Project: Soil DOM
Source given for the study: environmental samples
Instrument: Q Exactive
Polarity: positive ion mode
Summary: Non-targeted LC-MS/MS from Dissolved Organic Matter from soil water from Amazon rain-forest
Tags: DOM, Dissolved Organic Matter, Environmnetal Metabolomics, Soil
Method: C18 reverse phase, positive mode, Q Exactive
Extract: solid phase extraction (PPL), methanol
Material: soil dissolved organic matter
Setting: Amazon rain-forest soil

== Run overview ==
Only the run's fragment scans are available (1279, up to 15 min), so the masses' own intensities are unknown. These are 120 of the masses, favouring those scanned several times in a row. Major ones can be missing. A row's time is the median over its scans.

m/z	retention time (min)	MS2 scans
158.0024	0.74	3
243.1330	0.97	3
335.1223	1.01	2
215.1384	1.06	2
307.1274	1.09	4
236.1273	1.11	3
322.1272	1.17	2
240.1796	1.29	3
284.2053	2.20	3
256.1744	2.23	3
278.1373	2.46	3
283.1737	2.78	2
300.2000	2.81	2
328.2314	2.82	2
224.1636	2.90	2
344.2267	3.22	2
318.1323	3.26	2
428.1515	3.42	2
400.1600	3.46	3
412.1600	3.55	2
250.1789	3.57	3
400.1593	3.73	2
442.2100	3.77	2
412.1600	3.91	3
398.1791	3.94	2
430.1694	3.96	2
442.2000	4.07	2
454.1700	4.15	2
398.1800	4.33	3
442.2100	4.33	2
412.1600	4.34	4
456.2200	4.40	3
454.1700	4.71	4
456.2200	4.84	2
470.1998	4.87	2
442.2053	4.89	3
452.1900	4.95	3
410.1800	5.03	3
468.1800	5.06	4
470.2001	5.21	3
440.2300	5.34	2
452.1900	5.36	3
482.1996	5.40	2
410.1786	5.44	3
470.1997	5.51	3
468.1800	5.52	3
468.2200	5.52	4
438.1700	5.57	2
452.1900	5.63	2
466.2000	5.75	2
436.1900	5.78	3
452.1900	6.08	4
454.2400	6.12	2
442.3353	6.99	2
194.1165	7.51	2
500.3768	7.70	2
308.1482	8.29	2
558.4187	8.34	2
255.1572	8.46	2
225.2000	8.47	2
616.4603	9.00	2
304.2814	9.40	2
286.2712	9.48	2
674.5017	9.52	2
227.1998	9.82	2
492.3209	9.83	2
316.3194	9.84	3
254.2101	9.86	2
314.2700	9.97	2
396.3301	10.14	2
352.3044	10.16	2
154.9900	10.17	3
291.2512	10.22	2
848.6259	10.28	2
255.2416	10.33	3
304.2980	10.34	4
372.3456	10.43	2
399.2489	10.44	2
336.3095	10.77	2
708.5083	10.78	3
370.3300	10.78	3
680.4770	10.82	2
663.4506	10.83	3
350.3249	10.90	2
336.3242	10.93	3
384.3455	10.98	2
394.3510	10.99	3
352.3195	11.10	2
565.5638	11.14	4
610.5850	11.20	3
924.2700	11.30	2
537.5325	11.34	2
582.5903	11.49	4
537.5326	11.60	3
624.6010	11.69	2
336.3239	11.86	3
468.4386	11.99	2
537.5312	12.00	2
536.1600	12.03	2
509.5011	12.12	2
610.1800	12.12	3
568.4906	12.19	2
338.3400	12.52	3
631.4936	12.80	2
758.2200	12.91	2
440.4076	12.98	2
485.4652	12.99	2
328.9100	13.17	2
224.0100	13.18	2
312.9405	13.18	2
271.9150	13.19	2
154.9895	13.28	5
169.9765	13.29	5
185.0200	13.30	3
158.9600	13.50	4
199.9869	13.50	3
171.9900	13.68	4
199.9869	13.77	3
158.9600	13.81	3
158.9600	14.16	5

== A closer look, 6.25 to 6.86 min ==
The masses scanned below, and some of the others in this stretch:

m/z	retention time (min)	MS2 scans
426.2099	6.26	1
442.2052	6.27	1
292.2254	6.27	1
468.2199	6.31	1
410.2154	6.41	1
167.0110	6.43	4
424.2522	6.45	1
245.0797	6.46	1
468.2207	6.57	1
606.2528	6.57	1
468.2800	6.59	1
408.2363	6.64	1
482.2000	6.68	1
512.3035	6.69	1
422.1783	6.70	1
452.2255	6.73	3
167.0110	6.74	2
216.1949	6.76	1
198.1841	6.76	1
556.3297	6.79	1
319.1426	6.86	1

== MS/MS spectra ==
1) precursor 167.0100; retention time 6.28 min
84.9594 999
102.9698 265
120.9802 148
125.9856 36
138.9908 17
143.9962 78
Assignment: Reads as calcium adduct ion (CaC3H8N2O2Na+).

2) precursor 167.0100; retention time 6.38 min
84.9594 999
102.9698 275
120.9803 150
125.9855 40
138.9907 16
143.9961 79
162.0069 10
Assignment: Reads as calcium adduct ion (CaC3H8N2O2Na+).

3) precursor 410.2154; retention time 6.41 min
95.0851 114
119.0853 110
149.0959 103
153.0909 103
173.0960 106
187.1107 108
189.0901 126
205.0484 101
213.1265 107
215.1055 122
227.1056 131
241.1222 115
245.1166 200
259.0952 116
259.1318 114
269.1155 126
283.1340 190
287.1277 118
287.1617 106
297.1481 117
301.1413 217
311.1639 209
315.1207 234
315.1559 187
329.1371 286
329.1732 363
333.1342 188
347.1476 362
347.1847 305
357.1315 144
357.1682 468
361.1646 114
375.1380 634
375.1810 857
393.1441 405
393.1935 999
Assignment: The ion is C21H32NO7+. A better scan would help confirm this.

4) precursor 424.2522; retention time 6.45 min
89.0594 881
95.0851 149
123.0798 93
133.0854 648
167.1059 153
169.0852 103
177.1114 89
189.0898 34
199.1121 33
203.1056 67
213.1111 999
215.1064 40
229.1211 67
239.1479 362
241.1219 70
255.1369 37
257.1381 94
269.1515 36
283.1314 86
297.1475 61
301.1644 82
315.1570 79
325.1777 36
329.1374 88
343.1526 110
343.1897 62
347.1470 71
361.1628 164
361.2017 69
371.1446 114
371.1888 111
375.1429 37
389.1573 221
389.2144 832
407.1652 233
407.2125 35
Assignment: Likely formula C19H34O9 ([M+NH4]+, ion C19H38NO9+).
Peak formulas, by exact mass:
- 89.0594 C4H9O2+
- 95.0851 C7H11+
- 123.0798 C8H11O+
- 133.0854 C6H13O3+
- 167.1059 C10H15O2+
- 169.0852 C9H13O3+
- 177.1114 C8H17O4+
- 203.1056 C13H15O2+
- 213.1111 C11H17O4+
- 229.1211 C15H17O2+
- 239.1479 C10H23O6+
- 389.2144 C19H33O8+

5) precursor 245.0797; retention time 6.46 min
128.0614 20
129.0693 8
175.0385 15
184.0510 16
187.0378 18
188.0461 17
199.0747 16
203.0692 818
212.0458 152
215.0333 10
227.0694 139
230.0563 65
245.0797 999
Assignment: Likely formula C14H12O4 ([M+H]+, ion C14H13O4+).
Peak formulas, by exact mass:
- 203.0692 C12H11O3+
- 212.0458 C13H8O3+•
- 227.0694 C14H11O3+
- 245.0797 precursor
Ranked candidates for C14H12O4 [M+H]+:
- 7-methoxy-8-[(E)-3-oxobut-1-enyl]chromen-2-one, COc1ccc2ccc(=O)oc2c1C=CC(C)=O (12%)
- Suberenone, COc1cc2oc(=O)ccc2cc1C=CC(C)=O (7%)
- not listed (81%)

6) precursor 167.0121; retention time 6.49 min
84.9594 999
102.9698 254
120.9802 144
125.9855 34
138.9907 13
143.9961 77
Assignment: Reads as inorganic or metal-containing ion.

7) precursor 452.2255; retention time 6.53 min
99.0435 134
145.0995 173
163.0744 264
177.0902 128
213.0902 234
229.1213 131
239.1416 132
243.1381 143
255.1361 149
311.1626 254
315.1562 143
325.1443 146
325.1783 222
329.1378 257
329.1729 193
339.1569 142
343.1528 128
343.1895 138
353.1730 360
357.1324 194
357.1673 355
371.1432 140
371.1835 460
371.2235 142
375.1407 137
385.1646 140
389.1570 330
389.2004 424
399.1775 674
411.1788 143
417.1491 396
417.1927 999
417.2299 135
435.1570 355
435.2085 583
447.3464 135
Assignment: Likely formula C23H30O8 ([M+NH4]+, ion C23H34NO8+).
Peak formulas, by exact mass:
- 99.0435 C5H7O2+
- 163.0744 C10H11O2+
- 177.0902 C11H13O2+
- 213.0902 C14H13O2+
- 229.1213 C15H17O2+
- 239.1416 C17H19O+
- 255.1361 C17H19O2+
- 311.1626 C20H23O3+
- 325.1783 C21H25O3+
- 329.1729 C20H25O4+
- 339.1569 C21H23O4+
- 343.1528 C20H23O5+
- 343.1895 C21H27O4+
- 353.1730 C22H25O4+
- 357.1324 C20H21O6+
- 357.1673 C21H25O5+
- 371.1835 C22H27O5+
- 389.1570 C21H25O7+
- 399.1775 C23H27O6+

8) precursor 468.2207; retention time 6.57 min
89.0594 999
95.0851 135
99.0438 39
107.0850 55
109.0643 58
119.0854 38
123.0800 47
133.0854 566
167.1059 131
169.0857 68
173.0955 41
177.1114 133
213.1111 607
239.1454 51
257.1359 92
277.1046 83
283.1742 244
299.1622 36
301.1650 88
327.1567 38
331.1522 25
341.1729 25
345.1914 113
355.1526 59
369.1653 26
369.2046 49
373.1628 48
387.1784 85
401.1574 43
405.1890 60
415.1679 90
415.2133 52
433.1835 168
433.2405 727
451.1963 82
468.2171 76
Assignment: Best ion formula, uncertain: C23H34NO9+.
Peak formulas, by exact mass:
- 89.0594 C4H9O2+
- 95.0851 C7H11+
- 107.0850 C8H11+
- 109.0643 C7H9O+
- 123.0800 C8H11O+
- 133.0854 C6H13O3+
- 167.1059 C10H15O2+
- 169.0857 C9H13O3+
- 173.0955 C12H13O+
- 177.1114 C8H17O4+
- 213.1111 C11H17O4+
- 283.1742 C12H27O7+
- 345.1914 C20H27NO4+•
- 355.1526 C21H23O5+
- 373.1628 C21H25O6+
- 387.1784 C22H27O6+
- 401.1574 C22H25O7+
- 405.1890 C22H29O7+
- 433.1835 C23H29O8+
- 468.2171 precursor

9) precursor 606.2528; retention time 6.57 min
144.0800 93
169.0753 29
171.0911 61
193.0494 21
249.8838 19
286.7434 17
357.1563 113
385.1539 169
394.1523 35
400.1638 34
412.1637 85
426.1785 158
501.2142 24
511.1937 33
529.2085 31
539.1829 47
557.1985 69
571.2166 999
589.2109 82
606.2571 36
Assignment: Mass differences fit H2O + NH3 to 571.2166. Fragments with one fitting formula: 171.0911 C11H11N2+, 144.0800 C10H10N+. No confident formula. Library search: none.

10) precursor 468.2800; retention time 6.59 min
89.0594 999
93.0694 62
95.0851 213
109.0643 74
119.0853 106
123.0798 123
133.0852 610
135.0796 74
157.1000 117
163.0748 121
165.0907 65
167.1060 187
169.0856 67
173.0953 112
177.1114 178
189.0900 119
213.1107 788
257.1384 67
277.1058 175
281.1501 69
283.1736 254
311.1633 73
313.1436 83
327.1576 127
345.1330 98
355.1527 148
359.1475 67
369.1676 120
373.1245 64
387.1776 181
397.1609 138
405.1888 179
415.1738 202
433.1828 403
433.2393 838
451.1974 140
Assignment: Likely formula C21H38O10 ([M+NH4]+, ion C21H42NO10+).
Peak formulas, by exact mass:
- 89.0594 C4H9O2+
- 93.0694 C7H9+
- 95.0851 C7H11+
- 109.0643 C7H9O+
- 119.0853 C9H11+
- 123.0798 C8H11O+
- 133.0852 C6H13O3+
- 135.0796 C9H11O+
- 157.1000 C12H13+
- 163.0748 C10H11O2+
- 165.0907 C10H13O2+
- 167.1060 C10H15O2+
- 169.0856 C9H13O3+
- 173.0953 C12H13O+
- 177.1114 C8H17O4+
- 189.0900 C12H13O2+
- 213.1107 C11H17O4+
- 283.1736 C12H27O7+

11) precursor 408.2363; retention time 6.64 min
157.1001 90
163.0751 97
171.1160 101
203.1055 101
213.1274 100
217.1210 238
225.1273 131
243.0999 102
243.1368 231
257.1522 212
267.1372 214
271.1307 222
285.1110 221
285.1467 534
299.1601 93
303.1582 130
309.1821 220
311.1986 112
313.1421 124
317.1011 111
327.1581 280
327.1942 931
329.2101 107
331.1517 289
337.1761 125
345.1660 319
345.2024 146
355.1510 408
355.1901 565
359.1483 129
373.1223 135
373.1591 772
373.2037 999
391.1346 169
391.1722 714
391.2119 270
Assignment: Likely formula C22H30O6 ([M+NH4]+, ion C22H34NO6+).

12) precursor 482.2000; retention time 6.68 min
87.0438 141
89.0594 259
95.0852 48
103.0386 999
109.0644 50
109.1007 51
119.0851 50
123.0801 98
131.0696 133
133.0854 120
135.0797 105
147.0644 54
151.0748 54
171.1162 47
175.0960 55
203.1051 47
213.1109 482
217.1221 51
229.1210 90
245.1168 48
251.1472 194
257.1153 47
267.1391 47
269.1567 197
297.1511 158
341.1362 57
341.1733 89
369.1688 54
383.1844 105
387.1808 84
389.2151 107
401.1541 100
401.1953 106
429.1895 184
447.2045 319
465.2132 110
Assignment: Fragments with one fitting formula: 151.0748 C9H11O2+, 147.0644 C6H11O4+, 135.0797 C9H11O+, 133.0854 C6H13O3+, 131.0696 C6H11O3+, 123.0801 C8H11O+, 109.1007 C8H13+, 109.0644 C7H9O+, 103.0386 C4H7O3+, 89.0594 C4H9O2+, 87.0438 C4H7O2+. No confident formula. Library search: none.

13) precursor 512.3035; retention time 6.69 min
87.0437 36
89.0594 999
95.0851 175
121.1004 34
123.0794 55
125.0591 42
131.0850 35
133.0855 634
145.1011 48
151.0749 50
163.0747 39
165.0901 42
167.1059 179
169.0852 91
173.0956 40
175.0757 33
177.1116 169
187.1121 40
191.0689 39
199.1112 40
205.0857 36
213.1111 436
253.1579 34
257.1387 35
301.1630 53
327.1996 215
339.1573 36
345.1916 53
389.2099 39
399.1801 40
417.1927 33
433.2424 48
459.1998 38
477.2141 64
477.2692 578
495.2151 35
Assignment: Likely formula C23H42O11 ([M+NH4]+, ion C23H46NO11+).
Peak formulas, by exact mass:
- 89.0594 C4H9O2+
- 95.0851 C7H11+
- 123.0794 C8H11O+
- 125.0591 C7H9O2+
- 133.0855 C6H13O3+
- 145.1011 C11H13+
- 151.0749 C9H11O2+
- 165.0901 C10H13O2+
- 167.1059 C10H15O2+
- 169.0852 C9H13O3+
- 177.1116 C8H17O4+
- 199.1112 C14H15O+
- 213.1111 C11H17O4+
- 327.1996 C14H31O8+
- 433.2424 C21H37O9+

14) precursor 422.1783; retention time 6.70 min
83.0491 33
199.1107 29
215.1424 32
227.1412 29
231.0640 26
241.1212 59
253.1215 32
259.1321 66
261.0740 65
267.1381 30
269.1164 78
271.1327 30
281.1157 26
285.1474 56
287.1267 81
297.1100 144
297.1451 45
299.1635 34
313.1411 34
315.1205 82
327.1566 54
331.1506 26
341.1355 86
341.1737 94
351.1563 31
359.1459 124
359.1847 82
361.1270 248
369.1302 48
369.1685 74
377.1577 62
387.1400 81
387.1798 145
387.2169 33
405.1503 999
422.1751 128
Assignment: Candidate ion formulas, none certain: C22H29FNO4S+ 0.14. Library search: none.

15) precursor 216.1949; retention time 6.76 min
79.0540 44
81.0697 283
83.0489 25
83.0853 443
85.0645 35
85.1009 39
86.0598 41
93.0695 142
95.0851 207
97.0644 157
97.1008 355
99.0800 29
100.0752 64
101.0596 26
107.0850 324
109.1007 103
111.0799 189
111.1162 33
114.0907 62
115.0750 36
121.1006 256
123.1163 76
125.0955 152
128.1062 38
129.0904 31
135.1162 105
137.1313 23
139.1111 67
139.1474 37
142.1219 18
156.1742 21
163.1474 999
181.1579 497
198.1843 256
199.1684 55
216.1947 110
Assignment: The ion is C12H26NO2+.
Peak formulas, by exact mass:
- 79.0540 C6H7+
- 81.0697 C6H9+
- 83.0853 C6H11+
- 86.0598 C4H8NO+
- 93.0695 C7H9+
- 95.0851 C7H11+
- 97.0644 C6H9O+
- 97.1008 C7H13+
- 100.0752 C5H10NO+
- 107.0850 C8H11+
- 109.1007 C8H13+
- 111.0799 C7H11O+
- 114.0907 C6H12NO+
- 121.1006 C9H13+
- 123.1163 C9H15+
- 135.1162 C10H15+
- 139.1111 C9H15O+
- 163.1474 C12H19+
- 181.1579 C12H21O+
- 198.1843 C12H24NO+
- 199.1684 C12H23O2+
- 216.1947 precursor

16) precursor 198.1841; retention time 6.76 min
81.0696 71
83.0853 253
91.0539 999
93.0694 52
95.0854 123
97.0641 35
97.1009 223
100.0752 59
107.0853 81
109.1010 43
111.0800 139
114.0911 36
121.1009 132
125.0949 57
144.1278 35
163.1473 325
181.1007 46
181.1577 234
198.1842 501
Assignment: The ion is C12H24NO+.
Peak formulas, by exact mass:
- 81.0696 C6H9+
- 83.0853 C6H11+
- 91.0539 C7H7+
- 93.0694 C7H9+
- 95.0854 C7H11+
- 97.1009 C7H13+
- 100.0752 C5H10NO+
- 107.0853 C8H11+
- 109.1010 C8H13+
- 111.0800 C7H11O+
- 121.1009 C9H13+
- 125.0949 C8H13O+
- 163.1473 C12H19+
- 181.1577 C12H21O+
- 198.1842 precursor

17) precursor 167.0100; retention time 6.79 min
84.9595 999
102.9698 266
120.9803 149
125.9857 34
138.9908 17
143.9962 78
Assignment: Reads as calcium adduct ion (CaC3H8N2O2Na+).

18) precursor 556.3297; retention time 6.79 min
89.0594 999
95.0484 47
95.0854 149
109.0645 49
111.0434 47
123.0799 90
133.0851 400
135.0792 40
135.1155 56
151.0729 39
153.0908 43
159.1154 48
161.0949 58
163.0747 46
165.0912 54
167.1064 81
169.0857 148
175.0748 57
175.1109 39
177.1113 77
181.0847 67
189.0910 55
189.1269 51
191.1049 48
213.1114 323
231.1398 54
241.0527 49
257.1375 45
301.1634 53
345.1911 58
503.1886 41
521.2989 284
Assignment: Best ion formula, uncertain: C25H50NO12+.
Peak formulas, by exact mass:
- 89.0594 C4H9O2+
- 95.0484 C6H7O+
- 95.0854 C7H11+
- 109.0645 C7H9O+
- 111.0434 C6H7O2+
- 123.0799 C8H11O+
- 133.0851 C6H13O3+
- 135.1155 C10H15+
- 153.0908 C9H13O2+
- 159.1154 C12H15+
- 161.0949 C11H13O+
- 163.0747 C10H11O2+
- 165.0912 C10H13O2+
- 167.1064 C10H15O2+
- 169.0857 C9H13O3+
- 175.0748 C11H11O2+
- 177.1113 C8H17O4+
- 181.0847 C10H13O3+
- 189.0910 C12H13O2+
- 189.1269 C13H17O+
- 191.1049 C12H15O2+
- 213.1114 C11H17O4+
- 257.1375 C13H21O5+
- 301.1634 C15H25O6+

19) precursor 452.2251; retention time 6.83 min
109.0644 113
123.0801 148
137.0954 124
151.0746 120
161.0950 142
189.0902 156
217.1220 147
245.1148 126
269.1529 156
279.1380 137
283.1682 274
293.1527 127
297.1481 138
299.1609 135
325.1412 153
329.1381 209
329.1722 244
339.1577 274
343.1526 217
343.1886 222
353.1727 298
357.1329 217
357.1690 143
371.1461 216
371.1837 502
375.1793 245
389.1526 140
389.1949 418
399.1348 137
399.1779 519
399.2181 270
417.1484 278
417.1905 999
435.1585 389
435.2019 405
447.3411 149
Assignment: Likely formula C23H30O8 ([M+NH4]+, ion C23H34NO8+).
Peak formulas, by exact mass:
- 109.0644 C7H9O+
- 123.0801 C8H11O+
- 137.0954 C9H13O+
- 151.0746 C9H11O2+
- 161.0950 C11H13O+
- 189.0902 C12H13O2+
- 217.1220 C14H17O2+
- 269.1529 C18H21O2+
- 283.1682 C19H23O2+
- 293.1527 C20H21O2+
- 325.1412 C20H21O4+
- 329.1722 C20H25O4+
- 339.1577 C21H23O4+
- 343.1526 C20H23O5+
- 343.1886 C21H27O4+
- 353.1727 C22H25O4+
- 357.1690 C21H25O5+
- 371.1461 C21H23O6+
- 371.1837 C22H27O5+
- 375.1793 C21H27O6+
- 389.1949 C22H29O6+
- 399.1779 C23H27O6+

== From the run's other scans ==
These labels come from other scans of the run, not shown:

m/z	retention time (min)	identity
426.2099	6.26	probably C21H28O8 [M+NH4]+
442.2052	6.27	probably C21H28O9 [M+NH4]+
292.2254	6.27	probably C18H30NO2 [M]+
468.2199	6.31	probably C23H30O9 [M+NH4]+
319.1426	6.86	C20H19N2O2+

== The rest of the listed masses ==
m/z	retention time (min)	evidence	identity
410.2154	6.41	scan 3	probably C21H32NO7+
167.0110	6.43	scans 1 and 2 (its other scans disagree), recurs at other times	probably a calcium adduct ion (perhaps background, or a peak's tail)
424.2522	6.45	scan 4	probably C19H34O9 [M+NH4]+
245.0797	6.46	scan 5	probably C14H12O4 [M+H]+
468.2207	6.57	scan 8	tentatively C23H34NO9+
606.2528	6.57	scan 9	unlabelled
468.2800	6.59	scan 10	probably C21H38O10 [M+NH4]+
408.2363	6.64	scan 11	probably C22H30O6 [M+NH4]+
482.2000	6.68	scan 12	unlabelled
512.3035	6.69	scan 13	probably C23H42O11 [M+NH4]+
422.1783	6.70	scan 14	unlabelled
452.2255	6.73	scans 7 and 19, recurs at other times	probably C23H30O8 [M+NH4]+ (perhaps background, or a peak's tail)
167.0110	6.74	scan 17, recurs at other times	probably a calcium adduct ion (perhaps background, or a peak's tail)
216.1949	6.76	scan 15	C12H26NO2+
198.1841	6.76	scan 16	C12H24NO+
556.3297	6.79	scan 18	tentatively C25H50NO12+